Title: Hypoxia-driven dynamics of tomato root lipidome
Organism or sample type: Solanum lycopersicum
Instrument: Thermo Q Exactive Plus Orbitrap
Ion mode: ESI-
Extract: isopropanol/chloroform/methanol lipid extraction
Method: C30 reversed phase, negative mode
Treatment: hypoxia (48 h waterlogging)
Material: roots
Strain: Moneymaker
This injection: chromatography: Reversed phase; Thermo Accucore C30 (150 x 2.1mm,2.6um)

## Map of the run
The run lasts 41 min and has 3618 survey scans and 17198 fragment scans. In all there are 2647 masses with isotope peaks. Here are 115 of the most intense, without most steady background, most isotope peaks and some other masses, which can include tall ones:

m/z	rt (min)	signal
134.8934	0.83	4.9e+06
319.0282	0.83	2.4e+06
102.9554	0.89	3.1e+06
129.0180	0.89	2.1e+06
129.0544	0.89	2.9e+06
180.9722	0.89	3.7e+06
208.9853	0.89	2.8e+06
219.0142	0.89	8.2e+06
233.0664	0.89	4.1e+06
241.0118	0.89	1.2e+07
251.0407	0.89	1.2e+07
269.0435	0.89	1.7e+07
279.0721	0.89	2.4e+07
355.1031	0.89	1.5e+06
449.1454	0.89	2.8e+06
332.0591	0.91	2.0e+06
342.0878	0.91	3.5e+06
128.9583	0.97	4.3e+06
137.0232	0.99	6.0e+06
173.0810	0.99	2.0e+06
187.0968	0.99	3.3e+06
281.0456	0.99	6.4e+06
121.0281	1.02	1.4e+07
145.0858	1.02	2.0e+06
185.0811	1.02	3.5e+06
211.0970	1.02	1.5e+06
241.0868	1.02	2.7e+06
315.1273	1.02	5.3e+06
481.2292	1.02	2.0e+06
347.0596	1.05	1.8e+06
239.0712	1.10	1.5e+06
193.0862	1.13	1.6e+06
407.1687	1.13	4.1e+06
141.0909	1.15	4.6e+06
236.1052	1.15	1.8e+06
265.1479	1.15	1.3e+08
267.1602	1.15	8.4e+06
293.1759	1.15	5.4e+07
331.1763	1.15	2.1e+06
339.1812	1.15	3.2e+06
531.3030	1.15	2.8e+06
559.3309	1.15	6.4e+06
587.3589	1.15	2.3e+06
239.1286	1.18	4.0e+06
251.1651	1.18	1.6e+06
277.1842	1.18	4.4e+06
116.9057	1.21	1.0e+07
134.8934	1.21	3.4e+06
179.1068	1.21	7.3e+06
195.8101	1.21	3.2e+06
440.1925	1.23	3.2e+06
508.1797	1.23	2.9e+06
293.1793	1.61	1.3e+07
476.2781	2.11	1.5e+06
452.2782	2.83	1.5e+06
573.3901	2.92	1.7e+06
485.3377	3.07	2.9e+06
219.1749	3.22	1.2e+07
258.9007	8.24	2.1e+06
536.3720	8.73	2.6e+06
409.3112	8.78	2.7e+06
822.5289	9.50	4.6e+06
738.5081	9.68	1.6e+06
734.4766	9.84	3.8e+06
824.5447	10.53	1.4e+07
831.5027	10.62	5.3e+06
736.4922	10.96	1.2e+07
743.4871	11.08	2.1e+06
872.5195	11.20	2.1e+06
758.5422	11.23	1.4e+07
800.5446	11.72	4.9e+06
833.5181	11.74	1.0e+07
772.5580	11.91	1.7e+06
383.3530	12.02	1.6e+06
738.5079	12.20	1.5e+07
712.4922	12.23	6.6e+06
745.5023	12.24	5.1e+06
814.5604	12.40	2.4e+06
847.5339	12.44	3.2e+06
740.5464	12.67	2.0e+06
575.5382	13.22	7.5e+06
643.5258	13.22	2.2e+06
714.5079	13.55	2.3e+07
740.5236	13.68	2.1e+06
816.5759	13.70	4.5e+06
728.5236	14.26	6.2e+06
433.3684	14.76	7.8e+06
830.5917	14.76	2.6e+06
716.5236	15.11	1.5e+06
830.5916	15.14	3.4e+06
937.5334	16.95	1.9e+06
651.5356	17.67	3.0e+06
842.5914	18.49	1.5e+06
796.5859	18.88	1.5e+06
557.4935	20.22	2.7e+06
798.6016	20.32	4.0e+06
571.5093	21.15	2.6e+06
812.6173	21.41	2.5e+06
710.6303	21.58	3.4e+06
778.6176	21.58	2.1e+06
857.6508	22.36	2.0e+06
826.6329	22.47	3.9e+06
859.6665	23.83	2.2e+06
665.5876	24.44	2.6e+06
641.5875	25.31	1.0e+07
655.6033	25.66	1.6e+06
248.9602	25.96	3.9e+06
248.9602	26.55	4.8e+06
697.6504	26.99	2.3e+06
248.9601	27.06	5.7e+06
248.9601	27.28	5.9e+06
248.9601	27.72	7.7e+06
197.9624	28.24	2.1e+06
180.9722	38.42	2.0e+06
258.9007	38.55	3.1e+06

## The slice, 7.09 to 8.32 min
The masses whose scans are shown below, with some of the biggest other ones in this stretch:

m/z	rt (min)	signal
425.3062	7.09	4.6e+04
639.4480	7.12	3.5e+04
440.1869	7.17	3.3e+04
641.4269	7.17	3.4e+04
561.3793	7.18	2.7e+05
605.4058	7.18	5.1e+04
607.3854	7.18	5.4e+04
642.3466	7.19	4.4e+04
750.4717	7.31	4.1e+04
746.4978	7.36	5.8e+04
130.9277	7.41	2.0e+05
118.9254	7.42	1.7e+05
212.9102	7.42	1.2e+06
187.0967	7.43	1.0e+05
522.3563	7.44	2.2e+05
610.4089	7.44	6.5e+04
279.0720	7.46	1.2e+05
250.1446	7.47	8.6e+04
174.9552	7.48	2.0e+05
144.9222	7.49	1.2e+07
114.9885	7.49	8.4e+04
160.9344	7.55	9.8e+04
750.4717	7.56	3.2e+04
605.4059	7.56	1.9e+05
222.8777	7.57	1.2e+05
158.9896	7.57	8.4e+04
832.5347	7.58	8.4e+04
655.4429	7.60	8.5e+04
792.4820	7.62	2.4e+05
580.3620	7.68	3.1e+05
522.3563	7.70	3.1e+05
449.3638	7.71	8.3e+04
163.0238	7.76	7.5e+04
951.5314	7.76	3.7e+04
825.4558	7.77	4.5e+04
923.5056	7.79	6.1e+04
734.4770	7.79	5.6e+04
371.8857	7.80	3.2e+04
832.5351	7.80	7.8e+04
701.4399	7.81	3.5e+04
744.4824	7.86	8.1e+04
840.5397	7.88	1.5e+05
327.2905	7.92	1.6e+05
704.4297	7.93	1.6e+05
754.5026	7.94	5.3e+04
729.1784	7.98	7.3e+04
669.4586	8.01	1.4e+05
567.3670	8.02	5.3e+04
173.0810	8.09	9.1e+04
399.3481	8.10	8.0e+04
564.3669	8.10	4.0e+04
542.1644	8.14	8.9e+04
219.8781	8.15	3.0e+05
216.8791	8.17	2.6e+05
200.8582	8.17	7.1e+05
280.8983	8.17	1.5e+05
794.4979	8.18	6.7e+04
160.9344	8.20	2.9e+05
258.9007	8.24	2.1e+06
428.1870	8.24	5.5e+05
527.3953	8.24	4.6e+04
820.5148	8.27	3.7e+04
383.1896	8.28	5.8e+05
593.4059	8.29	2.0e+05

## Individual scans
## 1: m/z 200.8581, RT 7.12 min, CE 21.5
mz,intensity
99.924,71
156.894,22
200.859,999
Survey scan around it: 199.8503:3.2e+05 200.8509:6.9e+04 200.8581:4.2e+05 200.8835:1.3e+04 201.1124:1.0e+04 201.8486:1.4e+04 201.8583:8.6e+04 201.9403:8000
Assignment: Reads as inorganic or metal-containing ion. This scan alone may not settle the call. (p = 0.78)

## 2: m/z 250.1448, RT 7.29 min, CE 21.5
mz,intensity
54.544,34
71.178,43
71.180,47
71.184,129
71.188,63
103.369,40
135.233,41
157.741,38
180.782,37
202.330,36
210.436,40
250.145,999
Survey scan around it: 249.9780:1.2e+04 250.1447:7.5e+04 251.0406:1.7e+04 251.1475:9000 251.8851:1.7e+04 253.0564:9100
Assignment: Reads as inorganic or metal-containing ion. This scan alone may not settle the call. (p = 0.78)

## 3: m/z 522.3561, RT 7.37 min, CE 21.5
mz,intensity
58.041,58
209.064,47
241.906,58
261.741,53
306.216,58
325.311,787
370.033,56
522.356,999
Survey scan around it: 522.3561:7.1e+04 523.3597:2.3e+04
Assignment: A weak lead: LPE 21:0, C26H54NO7P, [M-H]-. (p = 0.55).
Annotated peaks:
- 325.311 C21H41O2-
- 522.356 C26H53NO7P- precursor

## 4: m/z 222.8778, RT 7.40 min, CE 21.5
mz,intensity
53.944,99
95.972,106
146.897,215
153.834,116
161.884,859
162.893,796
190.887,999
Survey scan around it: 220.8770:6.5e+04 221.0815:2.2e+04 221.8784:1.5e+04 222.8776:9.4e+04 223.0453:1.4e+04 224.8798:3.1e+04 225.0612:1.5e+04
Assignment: Reads as inorganic or metal-containing ion. (p = 0.80)

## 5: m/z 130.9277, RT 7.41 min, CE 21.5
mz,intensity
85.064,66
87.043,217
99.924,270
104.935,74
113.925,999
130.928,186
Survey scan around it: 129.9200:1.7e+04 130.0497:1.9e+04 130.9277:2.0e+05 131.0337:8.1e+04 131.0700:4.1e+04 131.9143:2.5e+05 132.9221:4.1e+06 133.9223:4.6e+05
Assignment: Reads as inorganic or metal-containing ion. (p = 0.80)

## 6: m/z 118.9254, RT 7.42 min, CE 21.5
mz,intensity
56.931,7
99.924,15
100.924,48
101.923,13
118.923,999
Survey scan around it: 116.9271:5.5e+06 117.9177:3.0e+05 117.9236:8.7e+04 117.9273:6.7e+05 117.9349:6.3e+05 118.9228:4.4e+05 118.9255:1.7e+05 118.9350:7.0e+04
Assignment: Reads as inorganic or metal-containing ion. (p = 0.80)

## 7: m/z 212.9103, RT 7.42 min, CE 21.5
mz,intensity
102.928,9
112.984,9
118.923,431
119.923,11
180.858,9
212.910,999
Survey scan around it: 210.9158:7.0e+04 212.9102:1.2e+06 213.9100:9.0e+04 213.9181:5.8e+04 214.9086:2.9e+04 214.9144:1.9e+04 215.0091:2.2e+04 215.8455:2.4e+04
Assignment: Reads as inorganic or metal-containing ion. (p = 0.80)

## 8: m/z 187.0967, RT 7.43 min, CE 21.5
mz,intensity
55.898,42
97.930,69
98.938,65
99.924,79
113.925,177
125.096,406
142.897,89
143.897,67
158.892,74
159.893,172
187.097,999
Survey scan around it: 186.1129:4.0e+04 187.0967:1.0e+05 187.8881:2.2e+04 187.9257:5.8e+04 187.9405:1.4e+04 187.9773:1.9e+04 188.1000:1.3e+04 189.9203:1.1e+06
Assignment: Reads as inorganic or metal-containing ion. This scan alone may not settle the call. (p = 0.78)

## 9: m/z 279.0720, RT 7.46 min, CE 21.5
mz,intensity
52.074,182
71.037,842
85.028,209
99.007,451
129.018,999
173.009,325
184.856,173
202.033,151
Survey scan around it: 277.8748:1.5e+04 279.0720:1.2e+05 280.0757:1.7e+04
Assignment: Best ion formula, uncertain: C10H15O9-. This scan alone may not settle the call. Much of the strong signal is not assigned to this ion.

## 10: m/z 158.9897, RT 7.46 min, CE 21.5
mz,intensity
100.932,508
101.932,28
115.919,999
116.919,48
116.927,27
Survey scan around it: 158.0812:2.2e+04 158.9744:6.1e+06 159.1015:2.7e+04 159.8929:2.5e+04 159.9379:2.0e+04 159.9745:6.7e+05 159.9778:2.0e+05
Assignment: Reads as inorganic or metal-containing ion. (p = 0.80) The spectrum may be mixed.

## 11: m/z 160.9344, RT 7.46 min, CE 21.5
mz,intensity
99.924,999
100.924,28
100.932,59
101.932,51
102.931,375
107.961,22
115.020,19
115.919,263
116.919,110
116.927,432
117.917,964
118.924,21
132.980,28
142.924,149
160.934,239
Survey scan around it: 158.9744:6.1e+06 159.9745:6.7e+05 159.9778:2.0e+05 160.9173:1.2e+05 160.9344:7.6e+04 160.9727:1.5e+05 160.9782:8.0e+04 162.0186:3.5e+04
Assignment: Reads as inorganic or metal-containing ion. (p = 0.80) The spectrum may be mixed.

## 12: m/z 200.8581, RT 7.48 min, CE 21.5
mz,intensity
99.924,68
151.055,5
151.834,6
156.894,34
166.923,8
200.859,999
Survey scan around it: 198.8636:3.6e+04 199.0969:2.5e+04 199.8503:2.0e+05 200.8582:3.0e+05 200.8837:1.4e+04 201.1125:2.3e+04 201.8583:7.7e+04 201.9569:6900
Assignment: Reads as inorganic or metal-containing ion. (p = 0.65)

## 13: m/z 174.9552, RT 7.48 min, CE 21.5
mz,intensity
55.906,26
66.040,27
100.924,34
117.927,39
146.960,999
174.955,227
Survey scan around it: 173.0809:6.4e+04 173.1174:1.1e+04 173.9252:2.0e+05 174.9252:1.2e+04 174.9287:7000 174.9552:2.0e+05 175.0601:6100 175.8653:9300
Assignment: Reads as inorganic or metal-containing ion. (p = 0.80)

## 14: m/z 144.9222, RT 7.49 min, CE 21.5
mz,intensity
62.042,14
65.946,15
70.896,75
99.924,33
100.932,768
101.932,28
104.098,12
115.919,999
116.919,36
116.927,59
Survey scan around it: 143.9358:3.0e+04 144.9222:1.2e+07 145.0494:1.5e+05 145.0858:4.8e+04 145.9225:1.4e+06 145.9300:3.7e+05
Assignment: Reads as inorganic or metal-containing ion. (p = 0.80)

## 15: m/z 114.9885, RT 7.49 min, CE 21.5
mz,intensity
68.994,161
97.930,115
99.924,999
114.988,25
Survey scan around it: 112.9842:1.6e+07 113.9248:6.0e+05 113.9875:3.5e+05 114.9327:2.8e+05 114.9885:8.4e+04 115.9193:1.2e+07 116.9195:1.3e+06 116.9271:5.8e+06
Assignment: Reads as inorganic or metal-containing ion. This scan alone may not settle the call. (p = 0.78) The spectrum may be mixed.

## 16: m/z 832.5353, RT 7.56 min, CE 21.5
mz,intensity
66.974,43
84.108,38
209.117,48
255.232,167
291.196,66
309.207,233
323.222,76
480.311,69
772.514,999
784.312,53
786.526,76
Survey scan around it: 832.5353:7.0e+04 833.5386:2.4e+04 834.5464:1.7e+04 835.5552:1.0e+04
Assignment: Ion formula C43H79NO12P-; adduct and structure open. (p = 0.99). Likely class: Glycerophospholipids.
Annotated peaks:
- 255.232 C16H31O2-
- 291.196 C18H27O3-
- 309.207 C18H29O4-
- 323.222 C19H31O4-
- 772.514 C41H75NO10P- (C2H4O2 lost)
- 786.526 C42H77NO10P- (CH2O2 lost)

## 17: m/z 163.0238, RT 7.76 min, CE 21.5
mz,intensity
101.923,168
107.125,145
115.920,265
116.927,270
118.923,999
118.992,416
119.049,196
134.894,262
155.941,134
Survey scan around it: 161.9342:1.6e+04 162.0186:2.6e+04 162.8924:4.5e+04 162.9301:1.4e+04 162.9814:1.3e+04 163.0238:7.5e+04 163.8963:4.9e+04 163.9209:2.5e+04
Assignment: Reads as inorganic or metal-containing ion. (p = 0.80)

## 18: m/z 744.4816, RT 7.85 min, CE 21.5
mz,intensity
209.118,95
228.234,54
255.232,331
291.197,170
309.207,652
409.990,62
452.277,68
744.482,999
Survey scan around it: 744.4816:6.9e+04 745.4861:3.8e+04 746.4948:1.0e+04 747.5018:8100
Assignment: C39H71NO10P-; most likely C39H72NO10P as [M-H]-. No structure assigned. (p = 0.98).
Annotated peaks:
- 209.118 C12H17O3-
- 228.234 C14H30NO-
- 255.232 C16H31O2-
- 291.197 C18H27O3-
- 309.207 C18H29O4-
- 452.277 C21H43NO7P-
- 744.482 C39H71NO10P- precursor

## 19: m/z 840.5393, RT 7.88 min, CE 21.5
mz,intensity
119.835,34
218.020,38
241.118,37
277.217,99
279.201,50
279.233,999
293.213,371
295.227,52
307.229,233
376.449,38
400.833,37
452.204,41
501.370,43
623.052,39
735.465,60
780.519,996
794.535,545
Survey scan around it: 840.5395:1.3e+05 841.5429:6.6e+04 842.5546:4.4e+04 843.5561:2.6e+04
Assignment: Ion formula C45H79NO11P-; adduct and structure open. (p = 0.99). Likely class: Glycerophospholipids.
Annotated peaks:
- 277.217 C18H29O2-
- 279.233 C18H31O2-
- 295.227 C18H31O3-
- 452.204 C19H35NO9P-
- 501.370 C28H54O5P-
- 780.519 C43H75NO9P- (C2H4O2 lost)
- 794.535 C44H77NO9P- (CH2O2 lost)

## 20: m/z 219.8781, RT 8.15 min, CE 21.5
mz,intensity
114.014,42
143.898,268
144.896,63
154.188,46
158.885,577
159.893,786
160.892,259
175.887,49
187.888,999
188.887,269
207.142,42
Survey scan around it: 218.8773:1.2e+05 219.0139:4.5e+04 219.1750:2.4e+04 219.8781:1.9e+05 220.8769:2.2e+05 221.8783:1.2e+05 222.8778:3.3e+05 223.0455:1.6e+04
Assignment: Reads as inorganic or metal-containing ion. (p = 0.80)

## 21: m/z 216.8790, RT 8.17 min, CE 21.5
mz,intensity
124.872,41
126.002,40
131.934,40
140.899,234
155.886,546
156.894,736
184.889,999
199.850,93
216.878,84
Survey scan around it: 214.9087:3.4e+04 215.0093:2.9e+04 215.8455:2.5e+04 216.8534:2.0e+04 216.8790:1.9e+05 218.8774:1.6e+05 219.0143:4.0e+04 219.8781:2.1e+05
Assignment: Reads as inorganic or metal-containing ion. (p = 0.80)

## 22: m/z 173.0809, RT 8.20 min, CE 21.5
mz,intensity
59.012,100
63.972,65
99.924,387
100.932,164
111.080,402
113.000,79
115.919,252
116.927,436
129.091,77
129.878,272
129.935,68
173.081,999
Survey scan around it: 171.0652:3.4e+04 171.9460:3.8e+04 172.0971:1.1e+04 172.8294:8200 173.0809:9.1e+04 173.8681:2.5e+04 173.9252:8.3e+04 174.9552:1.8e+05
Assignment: Reads as inorganic or metal-containing ion. This scan alone may not settle the call. (p = 0.78)

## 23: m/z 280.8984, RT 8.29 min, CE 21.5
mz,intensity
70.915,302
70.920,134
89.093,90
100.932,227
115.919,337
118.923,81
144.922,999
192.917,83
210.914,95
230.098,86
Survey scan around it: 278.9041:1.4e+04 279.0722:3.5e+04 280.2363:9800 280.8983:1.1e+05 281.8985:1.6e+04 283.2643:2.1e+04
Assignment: Reads as inorganic or metal-containing ion. (p = 0.80)

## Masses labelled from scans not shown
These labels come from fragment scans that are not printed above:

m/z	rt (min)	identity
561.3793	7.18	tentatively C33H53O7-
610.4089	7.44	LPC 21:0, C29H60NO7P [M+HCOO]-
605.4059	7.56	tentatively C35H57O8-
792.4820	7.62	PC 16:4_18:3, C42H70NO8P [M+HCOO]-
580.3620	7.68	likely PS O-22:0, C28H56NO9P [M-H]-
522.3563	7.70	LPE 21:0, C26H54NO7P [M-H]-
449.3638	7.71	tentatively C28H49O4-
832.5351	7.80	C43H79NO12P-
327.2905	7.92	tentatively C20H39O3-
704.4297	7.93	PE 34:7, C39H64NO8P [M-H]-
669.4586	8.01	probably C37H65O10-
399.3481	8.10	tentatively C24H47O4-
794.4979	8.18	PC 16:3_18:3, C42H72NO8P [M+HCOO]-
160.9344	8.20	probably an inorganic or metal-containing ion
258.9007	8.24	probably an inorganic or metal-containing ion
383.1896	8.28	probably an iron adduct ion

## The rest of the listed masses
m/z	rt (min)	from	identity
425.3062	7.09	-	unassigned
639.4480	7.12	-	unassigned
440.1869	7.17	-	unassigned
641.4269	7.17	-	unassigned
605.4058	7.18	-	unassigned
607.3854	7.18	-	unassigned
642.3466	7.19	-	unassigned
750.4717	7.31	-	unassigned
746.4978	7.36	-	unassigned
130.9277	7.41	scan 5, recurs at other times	probably an inorganic or metal-containing ion (perhaps background, or a peak's tail)
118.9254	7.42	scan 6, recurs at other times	probably an inorganic or metal-containing ion (perhaps background, or a peak's tail)
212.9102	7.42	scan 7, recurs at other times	probably an inorganic or metal-containing ion (perhaps background, or a peak's tail)
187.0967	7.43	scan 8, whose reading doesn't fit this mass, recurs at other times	unassigned (perhaps background, or a peak's tail)
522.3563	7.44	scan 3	tentatively LPE 21:0, C26H54NO7P [M-H]-
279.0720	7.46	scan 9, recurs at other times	tentatively C10H15O9- (the spectrum may be mixed) (perhaps background, or a peak's tail)
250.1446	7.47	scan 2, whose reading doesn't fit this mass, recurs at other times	unassigned (perhaps background, or a peak's tail)
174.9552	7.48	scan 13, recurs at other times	probably an inorganic or metal-containing ion (perhaps background, or a peak's tail)
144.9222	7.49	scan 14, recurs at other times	probably an inorganic or metal-containing ion (perhaps background, or a peak's tail)
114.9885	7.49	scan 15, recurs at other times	probably an inorganic or metal-containing ion (perhaps background, or a peak's tail)
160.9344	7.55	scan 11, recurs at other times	probably an inorganic or metal-containing ion (perhaps background, or a peak's tail)
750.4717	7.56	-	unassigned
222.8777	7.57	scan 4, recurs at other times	probably an inorganic or metal-containing ion (perhaps background, or a peak's tail)
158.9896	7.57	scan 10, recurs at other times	probably an inorganic or metal-containing ion (perhaps background, or a peak's tail)
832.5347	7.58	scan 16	C43H79NO12P-
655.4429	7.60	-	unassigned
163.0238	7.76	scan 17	probably an inorganic or metal-containing ion
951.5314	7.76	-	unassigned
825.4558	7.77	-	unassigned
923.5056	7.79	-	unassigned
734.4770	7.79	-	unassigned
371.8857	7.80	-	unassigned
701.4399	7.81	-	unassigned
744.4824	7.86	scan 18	probably C39H72NO10P [M-H]-
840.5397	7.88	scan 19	C45H79NO11P-
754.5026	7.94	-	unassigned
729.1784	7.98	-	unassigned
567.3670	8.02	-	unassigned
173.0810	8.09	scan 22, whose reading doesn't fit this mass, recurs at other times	unassigned (perhaps background, or a peak's tail)
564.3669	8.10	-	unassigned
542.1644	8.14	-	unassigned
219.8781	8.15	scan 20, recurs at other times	probably an inorganic or metal-containing ion (perhaps background, or a peak's tail)
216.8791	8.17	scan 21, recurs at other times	probably an inorganic or metal-containing ion (perhaps background, or a peak's tail)
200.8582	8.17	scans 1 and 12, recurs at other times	probably an inorganic or metal-containing ion (perhaps background, or a peak's tail)
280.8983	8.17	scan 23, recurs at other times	probably an inorganic or metal-containing ion (perhaps background, or a peak's tail)
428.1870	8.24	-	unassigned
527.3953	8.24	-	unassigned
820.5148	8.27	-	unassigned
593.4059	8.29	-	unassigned